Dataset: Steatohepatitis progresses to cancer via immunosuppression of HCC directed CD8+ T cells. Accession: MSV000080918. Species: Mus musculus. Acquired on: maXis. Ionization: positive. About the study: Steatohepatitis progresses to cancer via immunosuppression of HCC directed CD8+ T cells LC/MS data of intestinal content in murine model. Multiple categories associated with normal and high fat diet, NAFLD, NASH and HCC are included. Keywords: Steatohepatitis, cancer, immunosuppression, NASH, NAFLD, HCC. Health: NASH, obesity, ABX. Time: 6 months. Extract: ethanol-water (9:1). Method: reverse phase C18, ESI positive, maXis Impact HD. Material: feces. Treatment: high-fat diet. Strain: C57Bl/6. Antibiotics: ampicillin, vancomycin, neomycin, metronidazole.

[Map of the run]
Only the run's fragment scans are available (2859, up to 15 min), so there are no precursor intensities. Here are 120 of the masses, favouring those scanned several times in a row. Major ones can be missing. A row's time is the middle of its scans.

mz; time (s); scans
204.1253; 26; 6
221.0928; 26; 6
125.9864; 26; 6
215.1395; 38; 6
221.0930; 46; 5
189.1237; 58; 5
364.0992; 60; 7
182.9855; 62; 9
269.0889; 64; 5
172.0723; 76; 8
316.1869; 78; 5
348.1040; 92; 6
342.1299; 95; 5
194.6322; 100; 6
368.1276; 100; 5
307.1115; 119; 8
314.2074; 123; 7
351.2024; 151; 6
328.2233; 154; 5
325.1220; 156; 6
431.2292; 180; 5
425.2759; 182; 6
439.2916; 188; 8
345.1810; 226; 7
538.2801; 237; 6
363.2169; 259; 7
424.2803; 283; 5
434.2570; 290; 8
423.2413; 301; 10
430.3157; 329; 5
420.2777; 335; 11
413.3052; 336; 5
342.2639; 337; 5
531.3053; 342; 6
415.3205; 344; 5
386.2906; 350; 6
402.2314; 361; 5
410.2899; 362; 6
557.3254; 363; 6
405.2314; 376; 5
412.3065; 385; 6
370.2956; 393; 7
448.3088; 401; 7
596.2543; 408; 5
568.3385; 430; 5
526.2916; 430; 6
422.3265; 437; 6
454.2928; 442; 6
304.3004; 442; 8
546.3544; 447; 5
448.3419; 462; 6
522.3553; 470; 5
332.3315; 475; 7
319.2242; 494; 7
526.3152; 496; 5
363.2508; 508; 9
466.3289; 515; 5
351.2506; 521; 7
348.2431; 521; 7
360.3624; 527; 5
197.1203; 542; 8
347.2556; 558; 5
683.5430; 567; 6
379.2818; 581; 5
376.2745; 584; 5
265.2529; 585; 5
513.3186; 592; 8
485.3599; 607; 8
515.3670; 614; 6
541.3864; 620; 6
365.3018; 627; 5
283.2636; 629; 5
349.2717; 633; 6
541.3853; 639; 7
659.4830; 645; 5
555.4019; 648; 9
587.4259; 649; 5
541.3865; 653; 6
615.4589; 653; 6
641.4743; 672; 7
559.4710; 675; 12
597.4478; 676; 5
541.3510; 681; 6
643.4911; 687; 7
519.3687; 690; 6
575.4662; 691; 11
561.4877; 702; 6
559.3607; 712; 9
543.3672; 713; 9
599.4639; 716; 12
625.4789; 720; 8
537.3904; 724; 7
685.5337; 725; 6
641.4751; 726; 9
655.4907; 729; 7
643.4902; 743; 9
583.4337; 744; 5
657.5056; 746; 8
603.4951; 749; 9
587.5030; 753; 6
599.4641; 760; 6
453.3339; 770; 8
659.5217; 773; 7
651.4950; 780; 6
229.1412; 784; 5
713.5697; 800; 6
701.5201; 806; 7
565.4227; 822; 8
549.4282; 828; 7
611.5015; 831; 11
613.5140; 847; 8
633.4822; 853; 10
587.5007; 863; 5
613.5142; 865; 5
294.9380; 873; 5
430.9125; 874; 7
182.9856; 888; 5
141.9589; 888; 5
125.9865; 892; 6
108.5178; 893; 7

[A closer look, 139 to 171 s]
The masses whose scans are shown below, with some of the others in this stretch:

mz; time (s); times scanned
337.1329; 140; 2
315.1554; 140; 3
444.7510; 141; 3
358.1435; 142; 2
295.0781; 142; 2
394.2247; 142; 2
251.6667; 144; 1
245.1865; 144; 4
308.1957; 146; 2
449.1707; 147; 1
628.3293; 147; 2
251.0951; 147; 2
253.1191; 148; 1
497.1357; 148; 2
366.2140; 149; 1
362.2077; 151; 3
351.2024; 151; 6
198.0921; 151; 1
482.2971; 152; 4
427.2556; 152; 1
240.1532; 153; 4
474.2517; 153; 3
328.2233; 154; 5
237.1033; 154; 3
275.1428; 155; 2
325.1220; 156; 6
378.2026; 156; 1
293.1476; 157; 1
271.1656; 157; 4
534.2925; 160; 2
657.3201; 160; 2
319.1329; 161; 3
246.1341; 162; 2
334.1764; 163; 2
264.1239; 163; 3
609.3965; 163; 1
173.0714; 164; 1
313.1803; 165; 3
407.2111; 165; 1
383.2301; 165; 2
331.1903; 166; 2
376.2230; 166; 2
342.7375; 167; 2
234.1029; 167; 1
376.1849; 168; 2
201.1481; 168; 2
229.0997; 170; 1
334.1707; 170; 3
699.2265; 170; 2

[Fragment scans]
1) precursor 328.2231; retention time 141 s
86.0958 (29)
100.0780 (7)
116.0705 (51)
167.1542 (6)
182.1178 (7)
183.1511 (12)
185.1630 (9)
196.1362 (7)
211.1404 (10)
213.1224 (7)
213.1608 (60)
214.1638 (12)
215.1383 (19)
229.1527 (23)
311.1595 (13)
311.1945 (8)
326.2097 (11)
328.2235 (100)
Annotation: Ion C16H30N3O4+, likely [M+H]+ of C16H29N3O4; structure open. A better scan would help confirm this. (p = 0.93).
Annotated peaks: 86.0958: C5H12N+ | 116.0705: C5H10NO2+ | 167.1542: C10H19N2+ loss of C6H11NO4 | 182.1178: C10H16NO2+ loss of C6H14N2O2 | 213.1608: C11H21N2O2+ loss of C5H9NO2 | 215.1383: C10H19N2O3+ loss of C6H11NO | 328.2235: precursor

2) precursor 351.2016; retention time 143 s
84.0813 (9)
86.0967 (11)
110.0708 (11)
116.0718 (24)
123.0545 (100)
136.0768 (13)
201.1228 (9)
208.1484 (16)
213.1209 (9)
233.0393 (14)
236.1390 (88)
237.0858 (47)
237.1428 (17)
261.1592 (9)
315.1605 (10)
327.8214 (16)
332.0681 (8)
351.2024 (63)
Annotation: Ion formula probably C17H27N4O4+. A better scan would help confirm this. (p = 0.67).
Annotated peaks: 84.0813: C5H10N+ | 86.0967: C5H12N+ | 110.0708: C5H8N3+ | 123.0545: C6H7N2O+ | 201.1228: C9H17N2O3+ loss of C8H10N2O | 236.1390: C12H18N3O2+ loss of C5H9NO2 | 261.1592: C15H21N2O2+ loss of C2H6N2O2 | 351.2024: precursor

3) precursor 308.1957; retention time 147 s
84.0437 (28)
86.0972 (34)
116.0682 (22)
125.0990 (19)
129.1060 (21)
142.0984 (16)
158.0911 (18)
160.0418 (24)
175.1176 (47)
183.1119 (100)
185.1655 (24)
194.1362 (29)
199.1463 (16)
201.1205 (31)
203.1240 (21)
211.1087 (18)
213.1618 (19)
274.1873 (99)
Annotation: Ion formula probably C16H26N3O3+. A better scan would help confirm this.

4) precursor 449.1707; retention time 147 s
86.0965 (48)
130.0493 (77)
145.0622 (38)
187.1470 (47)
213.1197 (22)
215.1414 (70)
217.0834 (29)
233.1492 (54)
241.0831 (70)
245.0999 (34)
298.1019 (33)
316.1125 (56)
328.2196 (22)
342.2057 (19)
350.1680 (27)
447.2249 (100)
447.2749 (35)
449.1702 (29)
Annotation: By mass alone: 86.0965 C5H12N+. Often a marker: 86.0965 (leucine or isoleucine immonium); isomers are possible. Formula: undetermined. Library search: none.

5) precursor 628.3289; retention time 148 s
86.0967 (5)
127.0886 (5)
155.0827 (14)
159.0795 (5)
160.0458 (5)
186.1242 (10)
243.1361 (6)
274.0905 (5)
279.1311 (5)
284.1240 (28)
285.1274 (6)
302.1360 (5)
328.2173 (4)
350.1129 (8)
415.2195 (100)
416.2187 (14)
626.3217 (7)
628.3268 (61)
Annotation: Ion C27H46N7O10+, likely [M+H]+ of C27H45N7O10; structure open. (p = 0.95).
Candidates for C27H45N7O10 [M+H]+, with the chance of each: CCC(C)C(NC(=O)C(CCC(=O)O)NC(=O)CNC(=O)C1CCCN1C(=O)C(NC(=O)C(N)CC(N)=O)C(C)C)C(=O)O (in silico), p=0.08 | CC(C)CC(NC(=O)C(CCC(=O)O)NC(=O)CNC(=O)C1CCCN1C(=O)C(NC(=O)C(N)CC(N)=O)C(C)C)C(=O)O (in silico), p=0.03 | something else, p=0.89
Annotated peaks: 86.0967: C5H12N+ | 186.1242: C8H16N3O2+ | 243.1361: C12H15N6+ | 284.1240: C12H18N3O5+ | 302.1360: C13H16N7O2+ | 415.2195: C18H31N4O7+ | 416.2187: C22H30N3O5+ | 628.3268: precursor

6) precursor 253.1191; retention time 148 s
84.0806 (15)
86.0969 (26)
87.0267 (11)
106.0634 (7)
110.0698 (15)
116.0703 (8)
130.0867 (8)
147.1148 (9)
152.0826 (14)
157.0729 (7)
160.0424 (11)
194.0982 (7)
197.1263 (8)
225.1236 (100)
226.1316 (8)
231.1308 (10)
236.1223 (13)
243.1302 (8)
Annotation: Ion formula probably C12H17N2O4+. A better scan would help confirm this. (p = 0.55).
Annotated peaks: 84.0806: C5H10N+ loss of C7H7NO4 | 86.0969: C5H12N+ loss of C7H5NO4 | 116.0703: C5H10NO2+ loss of C7H7NO2 | 130.0867: C6H12NO2+ loss of C6H5NO2 | 152.0826: C9H12O2+• | 225.1236: C11H17N2O3+ loss of CO

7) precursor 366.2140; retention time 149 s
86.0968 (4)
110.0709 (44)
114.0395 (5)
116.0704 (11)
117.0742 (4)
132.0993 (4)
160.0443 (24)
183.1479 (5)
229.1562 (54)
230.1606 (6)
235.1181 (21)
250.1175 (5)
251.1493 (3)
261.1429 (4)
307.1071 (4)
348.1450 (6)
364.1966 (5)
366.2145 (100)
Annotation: Ion formula probably C17H28N5O4+.

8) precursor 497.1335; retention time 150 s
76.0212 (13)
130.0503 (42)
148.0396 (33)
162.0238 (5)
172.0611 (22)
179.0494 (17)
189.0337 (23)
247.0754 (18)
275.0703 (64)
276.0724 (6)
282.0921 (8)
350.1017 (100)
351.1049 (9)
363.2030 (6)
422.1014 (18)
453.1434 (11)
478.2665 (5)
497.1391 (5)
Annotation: Ion C20H25N4O9S+, likely [M+H]+ of C20H24N4O9S; structure open. (p = 0.81). Likely class: Carboxylic acids and derivatives.
Annotated peaks: 76.0212: C2H6NS+ | 130.0503: C5H8NO3+ | 148.0396: C8H6NO2+ | 172.0611: C7H10NO4+ | 350.1017: C12H20N3O7S+ loss of C8H5NO2 | 422.1014: C18H20N3O7S+ loss of C2H5NO2 | 453.1434: C19H25N4O7S+ loss of CO2 | 497.1391: precursor

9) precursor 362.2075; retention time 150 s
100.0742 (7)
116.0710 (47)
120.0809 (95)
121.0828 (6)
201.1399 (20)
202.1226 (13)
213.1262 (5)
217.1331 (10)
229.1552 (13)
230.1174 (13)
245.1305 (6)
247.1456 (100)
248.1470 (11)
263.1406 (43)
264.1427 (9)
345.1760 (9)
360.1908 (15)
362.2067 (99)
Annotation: Ion formula C19H28N3O4+; adduct and structure open.

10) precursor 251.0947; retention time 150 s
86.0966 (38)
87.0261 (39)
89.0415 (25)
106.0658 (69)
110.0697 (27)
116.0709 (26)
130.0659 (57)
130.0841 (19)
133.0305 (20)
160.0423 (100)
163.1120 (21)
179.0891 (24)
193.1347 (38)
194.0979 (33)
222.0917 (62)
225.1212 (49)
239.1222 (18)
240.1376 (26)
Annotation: Losses from the precursor: C6H10O5 to 89.0415. By mass alone: 163.1120 C11H15O+, 106.0658 C7H8N+, 86.0966 C5H12N+. Often a marker: 86.0966 (leucine or isoleucine immonium); isomers are possible. Formula: undetermined. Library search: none.

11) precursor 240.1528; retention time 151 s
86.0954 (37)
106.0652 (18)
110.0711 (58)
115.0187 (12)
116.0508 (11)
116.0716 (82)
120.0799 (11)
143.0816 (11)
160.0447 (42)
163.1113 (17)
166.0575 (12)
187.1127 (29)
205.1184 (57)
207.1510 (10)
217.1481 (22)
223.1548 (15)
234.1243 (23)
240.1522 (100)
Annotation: By mass alone: 110.0711 C5H8N3+, 106.0652 C7H8N+. Often a marker: 110.0711 (histidine immonium); isomers are possible. Formula: undetermined. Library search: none.

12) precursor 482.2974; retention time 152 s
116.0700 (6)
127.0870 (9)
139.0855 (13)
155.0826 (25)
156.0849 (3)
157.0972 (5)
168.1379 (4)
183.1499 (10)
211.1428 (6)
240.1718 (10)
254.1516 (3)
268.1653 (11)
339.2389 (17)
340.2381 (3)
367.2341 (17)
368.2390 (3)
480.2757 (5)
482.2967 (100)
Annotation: Ion C23H40N5O6+, likely [M+H]+ of C23H39N5O6; structure open. (p = 0.96). Likely class: Polypeptides.
Annotated peaks: 116.0700: C5H10NO2+ | 127.0870: C6H11N2O+ | 139.0855: C5H9N5+• | 155.0826: C7H11N2O2+ | 157.0972: C7H13N2O2+ | 168.1379: C10H18NO+ | 183.1499: C10H19N2O+ | 211.1428: C9H17N5O+• | 254.1516: C14H22O4+• | 268.1653: C13H22N3O3+ | 339.2389: C17H31N4O3+ loss of C6H9NO3 | 340.2381: C21H30N3O+ | 367.2341: C18H31N4O4+ loss of C5H9NO2 | 482.2967: precursor

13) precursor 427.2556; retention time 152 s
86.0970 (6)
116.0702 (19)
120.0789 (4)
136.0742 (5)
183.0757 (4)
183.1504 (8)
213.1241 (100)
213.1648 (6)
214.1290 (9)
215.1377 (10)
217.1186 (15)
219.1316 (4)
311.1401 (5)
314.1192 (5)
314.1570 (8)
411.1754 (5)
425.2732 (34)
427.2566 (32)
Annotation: By mass alone: 116.0702 C5H10NO2+, 86.0970 C5H12N+. Formula: undetermined. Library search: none.

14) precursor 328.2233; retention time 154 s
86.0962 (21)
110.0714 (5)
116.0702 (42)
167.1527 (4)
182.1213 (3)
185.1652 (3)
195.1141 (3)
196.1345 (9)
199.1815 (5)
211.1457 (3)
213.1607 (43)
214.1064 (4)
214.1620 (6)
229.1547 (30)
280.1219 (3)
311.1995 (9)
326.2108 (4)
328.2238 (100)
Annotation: Ion C16H30N3O4+, likely [M+H]+ of C16H29N3O4; structure open. (p = 0.93). Likely class: Carboxylic acids and derivatives.
Candidates for C16H29N3O4 [M+H]+, with the chance of each: Val-Leu-Pro, CC(C)CC(NC(=O)C(N)C(C)C)C(=O)N1CCCC1C(=O)O, p=0.15 | Val-Ile-Pro, CCC(C)C(NC(=O)C(N)C(C)C)C(=O)N1CCCC1C(=O)O, p=0.10 | Ile-Val-Pro, CCC(C)C(N)C(=O)NC(C(=O)N1CCCC1C(=O)O)C(C)C, p=0.05 | Leu-Val-Pro, CC(C)CC(N)C(=O)NC(C(=O)N1CCCC1C(=O)O)C(C)C, p=0.05 | something else, p=0.65
Annotated peaks: 86.0962: C5H12N+ | 110.0714: C5H8N3+ | 116.0702: C5H10NO2+ | 185.1652: C10H21N2O+ loss of C6H9NO3 | 199.1815: C11H23N2O+ loss of C5H7NO3 | 213.1607: C11H21N2O2+ loss of C5H9NO2 | 229.1547: C11H21N2O3+ loss of C5H9NO | 328.2238: precursor

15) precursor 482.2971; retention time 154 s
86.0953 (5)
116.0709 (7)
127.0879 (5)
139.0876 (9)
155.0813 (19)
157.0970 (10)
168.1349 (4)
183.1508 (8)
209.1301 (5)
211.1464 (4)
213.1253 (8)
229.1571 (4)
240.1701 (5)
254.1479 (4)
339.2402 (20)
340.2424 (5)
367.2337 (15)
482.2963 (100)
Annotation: Ion C23H40N5O6+, likely [M+H]+ of C23H39N5O6; structure open. (p = 0.94). Likely class: Polypeptides.
Annotated peaks: 116.0709: C5H10NO2+ | 139.0876: C7H11N2O+ | 155.0813: C7H11N2O2+ | 157.0970: C7H13N2O2+ | 213.1253: C13H15N3+• | 229.1571: C14H19N3+• | 240.1701: C12H22N3O2+ | 339.2402: C17H31N4O3+ loss of C6H9NO3 | 367.2337: C18H31N4O4+ loss of C5H9NO2 | 482.2963: precursor

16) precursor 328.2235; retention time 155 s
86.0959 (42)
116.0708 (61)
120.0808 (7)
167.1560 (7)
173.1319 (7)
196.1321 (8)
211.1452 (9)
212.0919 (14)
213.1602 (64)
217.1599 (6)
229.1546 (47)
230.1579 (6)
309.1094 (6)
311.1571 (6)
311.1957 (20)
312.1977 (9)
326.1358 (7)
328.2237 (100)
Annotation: Ion C16H30N3O4+, likely [M+H]+ of C16H29N3O4; structure open. (p = 0.94). Likely class: Carboxylic acids and derivatives.
Candidates for C16H29N3O4 [M+H]+, with the chance of each: Leu-Val-Pro, CC(C)CC(N)C(=O)NC(C(=O)N1CCCC1C(=O)O)C(C)C, p=0.06 | Ile-Val-Pro, CCC(C)C(N)C(=O)NC(C(=O)N1CCCC1C(=O)O)C(C)C, p=0.04 | Val-Leu-Pro, CC(C)CC(NC(=O)C(N)C(C)C)C(=O)N1CCCC1C(=O)O, p=0.03 | something else, p=0.87
Annotated peaks: 86.0959: C5H12N+ | 116.0708: C5H10NO2+ | 120.0808: C8H10N+ | 173.1319: C13H17+ | 211.1452: C11H19N2O2+ loss of C5H11NO2 | 212.0919: C10H14NO4+ loss of C6H16N2 | 213.1602: C11H21N2O2+ loss of C5H9NO2 | 229.1546: C11H21N2O3+ loss of C5H9NO | 311.1957: C16H27N2O4+ loss of NH3 | 328.2237: precursor

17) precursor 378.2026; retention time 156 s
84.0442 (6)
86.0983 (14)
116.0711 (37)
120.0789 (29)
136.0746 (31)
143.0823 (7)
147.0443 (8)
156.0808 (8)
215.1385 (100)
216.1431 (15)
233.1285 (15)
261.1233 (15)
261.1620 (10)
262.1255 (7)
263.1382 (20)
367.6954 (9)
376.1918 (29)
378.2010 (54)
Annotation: Ion C19H28N3O5+, likely [M+H]+ of C19H27N3O5; structure open. (p = 0.93). Likely class: Carboxylic acids and derivatives.
Candidates for C19H27N3O5 [M+H]+, with the chance of each: Tyr-Pro-Val, CC(C)C(NC(=O)C1CCCN1C(=O)C(N)Cc1ccc(O)cc1)C(=O)O, p=0.20 | Tyr-Val-Pro, CC(C)C(NC(=O)C(N)Cc1ccc(O)cc1)C(=O)N1CCCC1C(=O)O, p=0.12 | Val-Tyr-Pro, CC(C)C(N)C(=O)NC(Cc1ccc(O)cc1)C(=O)N1CCCC1C(=O)O, p=0.04 | something else, p=0.64
Annotated peaks: 84.0442: C4H6NO+ | 116.0711: C5H10NO2+ | 143.0823: C6H11N2O2+ | 147.0443: C9H7O2+ | 156.0808: C11H10N+ | 215.1385: C10H19N2O3+ loss of C9H9NO2 | 233.1285: C13H17N2O2+ loss of C6H11NO3 | 261.1233: C14H17N2O3+ loss of C5H11NO2 | 263.1382: C14H19N2O3+ loss of C5H9NO2 | 378.2010: precursor

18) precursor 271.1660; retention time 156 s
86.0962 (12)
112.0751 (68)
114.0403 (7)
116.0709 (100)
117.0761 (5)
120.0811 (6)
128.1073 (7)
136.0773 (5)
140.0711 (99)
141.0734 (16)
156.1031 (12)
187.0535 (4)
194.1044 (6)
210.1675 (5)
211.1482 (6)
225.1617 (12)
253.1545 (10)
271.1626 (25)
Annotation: Ion C13H23N2O4+, likely [M+H]+ of C13H22N2O4; structure open. (p = 0.90). Likely class: Carboxylic acids and derivatives.
Annotated peaks: 86.0962: C5H12N+ loss of C8H11NO4 | 112.0751: C6H10NO+ loss of C7H13NO3 | 116.0709: C5H10NO2+ loss of C8H13NO2 | 120.0811: C8H10N+ loss of C5H13NO4 | 128.1073: C7H14NO+ loss of C6H9NO3 | 140.0711: C7H10NO2+ loss of C6H13NO2 | 253.1545: C13H21N2O3+ loss of H2O | 271.1626: precursor

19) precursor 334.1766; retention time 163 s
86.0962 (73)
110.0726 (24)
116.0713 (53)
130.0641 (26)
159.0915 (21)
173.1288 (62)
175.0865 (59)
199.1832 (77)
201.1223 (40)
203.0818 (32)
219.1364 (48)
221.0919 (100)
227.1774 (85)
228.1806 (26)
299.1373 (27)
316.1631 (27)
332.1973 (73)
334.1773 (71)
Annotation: Ion formula probably C17H24N3O4+. A better scan would help confirm this.

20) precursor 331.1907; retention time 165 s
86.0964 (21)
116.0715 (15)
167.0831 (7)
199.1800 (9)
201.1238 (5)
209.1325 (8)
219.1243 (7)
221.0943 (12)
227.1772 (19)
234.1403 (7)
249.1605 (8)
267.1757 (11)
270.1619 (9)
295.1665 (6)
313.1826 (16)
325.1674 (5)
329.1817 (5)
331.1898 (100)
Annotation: Losses from the precursor: CH2O2 + H2O to 267.1757. By mass alone: 86.0964 C5H12N+. Often a marker: 86.0964 (leucine or isoleucine immonium); isomers are possible. Formula: undetermined. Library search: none.

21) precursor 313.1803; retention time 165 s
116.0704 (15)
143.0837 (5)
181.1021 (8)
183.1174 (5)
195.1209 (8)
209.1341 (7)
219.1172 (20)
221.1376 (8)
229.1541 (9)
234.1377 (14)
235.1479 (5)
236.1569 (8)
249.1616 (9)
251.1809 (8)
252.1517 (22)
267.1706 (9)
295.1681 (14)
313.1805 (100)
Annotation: Ion formula C20H25O3+; adduct and structure open.

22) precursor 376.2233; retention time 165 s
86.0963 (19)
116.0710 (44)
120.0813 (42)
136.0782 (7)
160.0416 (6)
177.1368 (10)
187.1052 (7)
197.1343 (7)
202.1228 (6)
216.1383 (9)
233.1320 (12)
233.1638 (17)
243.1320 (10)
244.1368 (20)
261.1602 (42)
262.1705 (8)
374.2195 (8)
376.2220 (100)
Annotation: Ion C20H30N3O4+, likely [M+H]+ of C20H29N3O4; structure open. (p = 0.82).
Candidates for C20H29N3O4 [M+H]+, with the chance of each: Leu-Phe-Pro, CC(C)CC(N)C(=O)NC(Cc1ccccc1)C(=O)N1CCCC1C(=O)O, p=0.19 | Ile-Phe-Pro, CCC(C)C(N)C(=O)NC(Cc1ccccc1)C(=O)N1CCCC1C(=O)O, p=0.18 | Phe-Leu-Pro, CC(C)CC(NC(=O)C(N)Cc1ccccc1)C(=O)N1CCCC1C(=O)O, p=0.10 | Phe-Ile-Pro, CCC(C)C(NC(=O)C(N)Cc1ccccc1)C(=O)N1CCCC1C(=O)O, p=0.07 | something else, p=0.46
Annotated peaks: 86.0963: C5H12N+ | 116.0710: C5H10NO2+ | 120.0813: C8H10N+ | 202.1228: C13H16NO+ loss of C7H14N2O3 | 216.1383: C14H18NO+ loss of C6H12N2O3 | 233.1320: C18H17+ | 261.1602: C15H21N2O2+ loss of C5H9NO2 | 376.2220: precursor

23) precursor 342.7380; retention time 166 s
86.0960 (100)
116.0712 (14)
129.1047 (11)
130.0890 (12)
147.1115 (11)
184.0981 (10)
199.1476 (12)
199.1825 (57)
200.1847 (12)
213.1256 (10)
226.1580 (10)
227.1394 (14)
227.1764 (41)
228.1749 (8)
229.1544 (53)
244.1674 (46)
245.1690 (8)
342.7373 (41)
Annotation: By mass alone: 116.0712 C5H10NO2+, 86.0960 C5H12N+. Often a marker: 86.0960 (leucine or isoleucine immonium); isomers are possible. Formula: undetermined. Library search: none.

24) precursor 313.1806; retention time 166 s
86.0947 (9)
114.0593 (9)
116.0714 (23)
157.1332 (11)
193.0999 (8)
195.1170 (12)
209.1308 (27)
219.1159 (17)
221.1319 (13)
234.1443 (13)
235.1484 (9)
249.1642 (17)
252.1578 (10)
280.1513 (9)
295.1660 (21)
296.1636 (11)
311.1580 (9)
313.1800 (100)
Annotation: Losses from the precursor: CH2O2 + H2O to 249.1642. By mass alone: 157.1332 C8H17N2O+. Formula: undetermined. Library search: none.

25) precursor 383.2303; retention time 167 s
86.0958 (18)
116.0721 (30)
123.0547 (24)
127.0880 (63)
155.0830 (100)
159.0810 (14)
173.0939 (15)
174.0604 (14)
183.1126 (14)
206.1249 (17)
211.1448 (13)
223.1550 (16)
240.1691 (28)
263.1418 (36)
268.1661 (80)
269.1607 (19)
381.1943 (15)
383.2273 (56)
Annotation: Ion formula probably C18H31N4O5+. A better scan would help confirm this. (p = 0.50).
Annotated peaks: 86.0958: C5H12N+ | 123.0547: C6H7N2O+ | 159.0810: C11H11O+ | 173.0939: C10H11N3+• | 183.1126: C9H15N2O2+ | 211.1448: C11H19N2O2+ loss of C7H12N2O3 | 263.1418: C17H17N3+• | 268.1661: C13H22N3O3+ loss of C5H9NO2 | 269.1607: C12H21N4O3+ loss of C6H10O2 | 383.2273: precursor

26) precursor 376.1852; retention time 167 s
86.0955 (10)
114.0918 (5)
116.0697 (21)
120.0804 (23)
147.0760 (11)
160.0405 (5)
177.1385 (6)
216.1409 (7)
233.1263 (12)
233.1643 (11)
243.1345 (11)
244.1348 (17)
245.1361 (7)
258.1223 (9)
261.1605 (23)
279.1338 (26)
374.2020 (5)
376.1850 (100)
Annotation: Ion formula probably C19H26N3O5+. A better scan would help confirm this. (p = 0.52).
Annotated peaks: 86.0955: C5H12N+ | 114.0918: C6H12NO+ | 116.0697: C5H10NO2+ | 120.0804: C8H10N+ | 147.0760: C5H11N2O3+ | 177.1385: C11H17N2+ loss of C8H9NO5 | 233.1643: C14H21N2O+ loss of C5H5NO4 | 243.1345: C11H19N2O4+ loss of C8H7NO | 261.1605: C15H21N2O2+ loss of C4H5NO3 | 279.1338: C14H19N2O4+ loss of C5H7NO | 376.1850: precursor

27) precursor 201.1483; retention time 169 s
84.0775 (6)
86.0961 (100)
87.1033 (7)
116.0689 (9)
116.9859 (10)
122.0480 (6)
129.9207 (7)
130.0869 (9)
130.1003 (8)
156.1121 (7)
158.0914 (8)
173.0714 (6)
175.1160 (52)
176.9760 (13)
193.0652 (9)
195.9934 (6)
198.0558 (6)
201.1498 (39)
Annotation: By mass alone: 130.0869 C6H12NO2+. Formula: undetermined. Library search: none.

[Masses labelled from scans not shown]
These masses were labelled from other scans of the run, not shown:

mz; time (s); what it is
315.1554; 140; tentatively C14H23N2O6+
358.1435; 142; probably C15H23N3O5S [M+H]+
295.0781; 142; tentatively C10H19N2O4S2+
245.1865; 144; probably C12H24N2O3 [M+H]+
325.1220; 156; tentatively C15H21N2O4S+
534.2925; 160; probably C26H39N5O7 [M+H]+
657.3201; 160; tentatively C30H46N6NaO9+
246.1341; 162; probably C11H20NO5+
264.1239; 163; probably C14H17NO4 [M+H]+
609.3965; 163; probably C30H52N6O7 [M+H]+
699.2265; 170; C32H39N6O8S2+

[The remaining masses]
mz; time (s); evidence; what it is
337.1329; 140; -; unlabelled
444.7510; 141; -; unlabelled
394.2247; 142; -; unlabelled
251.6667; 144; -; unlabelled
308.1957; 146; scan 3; tentatively C16H26N3O3+
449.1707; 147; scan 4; unlabelled
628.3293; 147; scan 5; probably C27H45N7O10 [M+H]+
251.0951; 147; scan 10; unlabelled
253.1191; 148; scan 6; tentatively C12H17N2O4+
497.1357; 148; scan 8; probably C20H24N4O9S [M+H]+
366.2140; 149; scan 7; tentatively C17H28N5O4+
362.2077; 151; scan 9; probably C19H28N3O4+
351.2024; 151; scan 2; tentatively C17H27N4O4+
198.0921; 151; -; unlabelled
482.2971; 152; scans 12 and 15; probably C23H39N5O6 [M+H]+
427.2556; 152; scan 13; unlabelled
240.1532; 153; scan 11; unlabelled
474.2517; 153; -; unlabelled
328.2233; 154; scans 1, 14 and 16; probably C16H29N3O4 [M+H]+
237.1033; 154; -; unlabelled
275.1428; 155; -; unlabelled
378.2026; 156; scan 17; probably C19H27N3O5 [M+H]+
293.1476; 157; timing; probably [M+Na]+ of the molecule that gives 271.1656 (C13H22N2O4)
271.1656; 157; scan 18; probably C13H22N2O4 [M+H]+
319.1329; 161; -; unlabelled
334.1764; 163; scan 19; tentatively C17H24N3O4+
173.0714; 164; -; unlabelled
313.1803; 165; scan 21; probably C20H25O3+
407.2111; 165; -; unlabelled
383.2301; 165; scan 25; tentatively C18H31N4O5+
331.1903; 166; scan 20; unlabelled
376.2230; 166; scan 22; probably C20H29N3O4 [M+H]+
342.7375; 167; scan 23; unlabelled
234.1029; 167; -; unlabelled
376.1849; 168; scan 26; tentatively C19H26N3O5+
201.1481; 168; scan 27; unlabelled
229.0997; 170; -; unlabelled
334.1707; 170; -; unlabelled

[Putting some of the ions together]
- At 157 s, 2 masses probably come from one molecule, C13H22N2O4: 271.1656 [M+H]+ and 293.1476 [M+Na]+.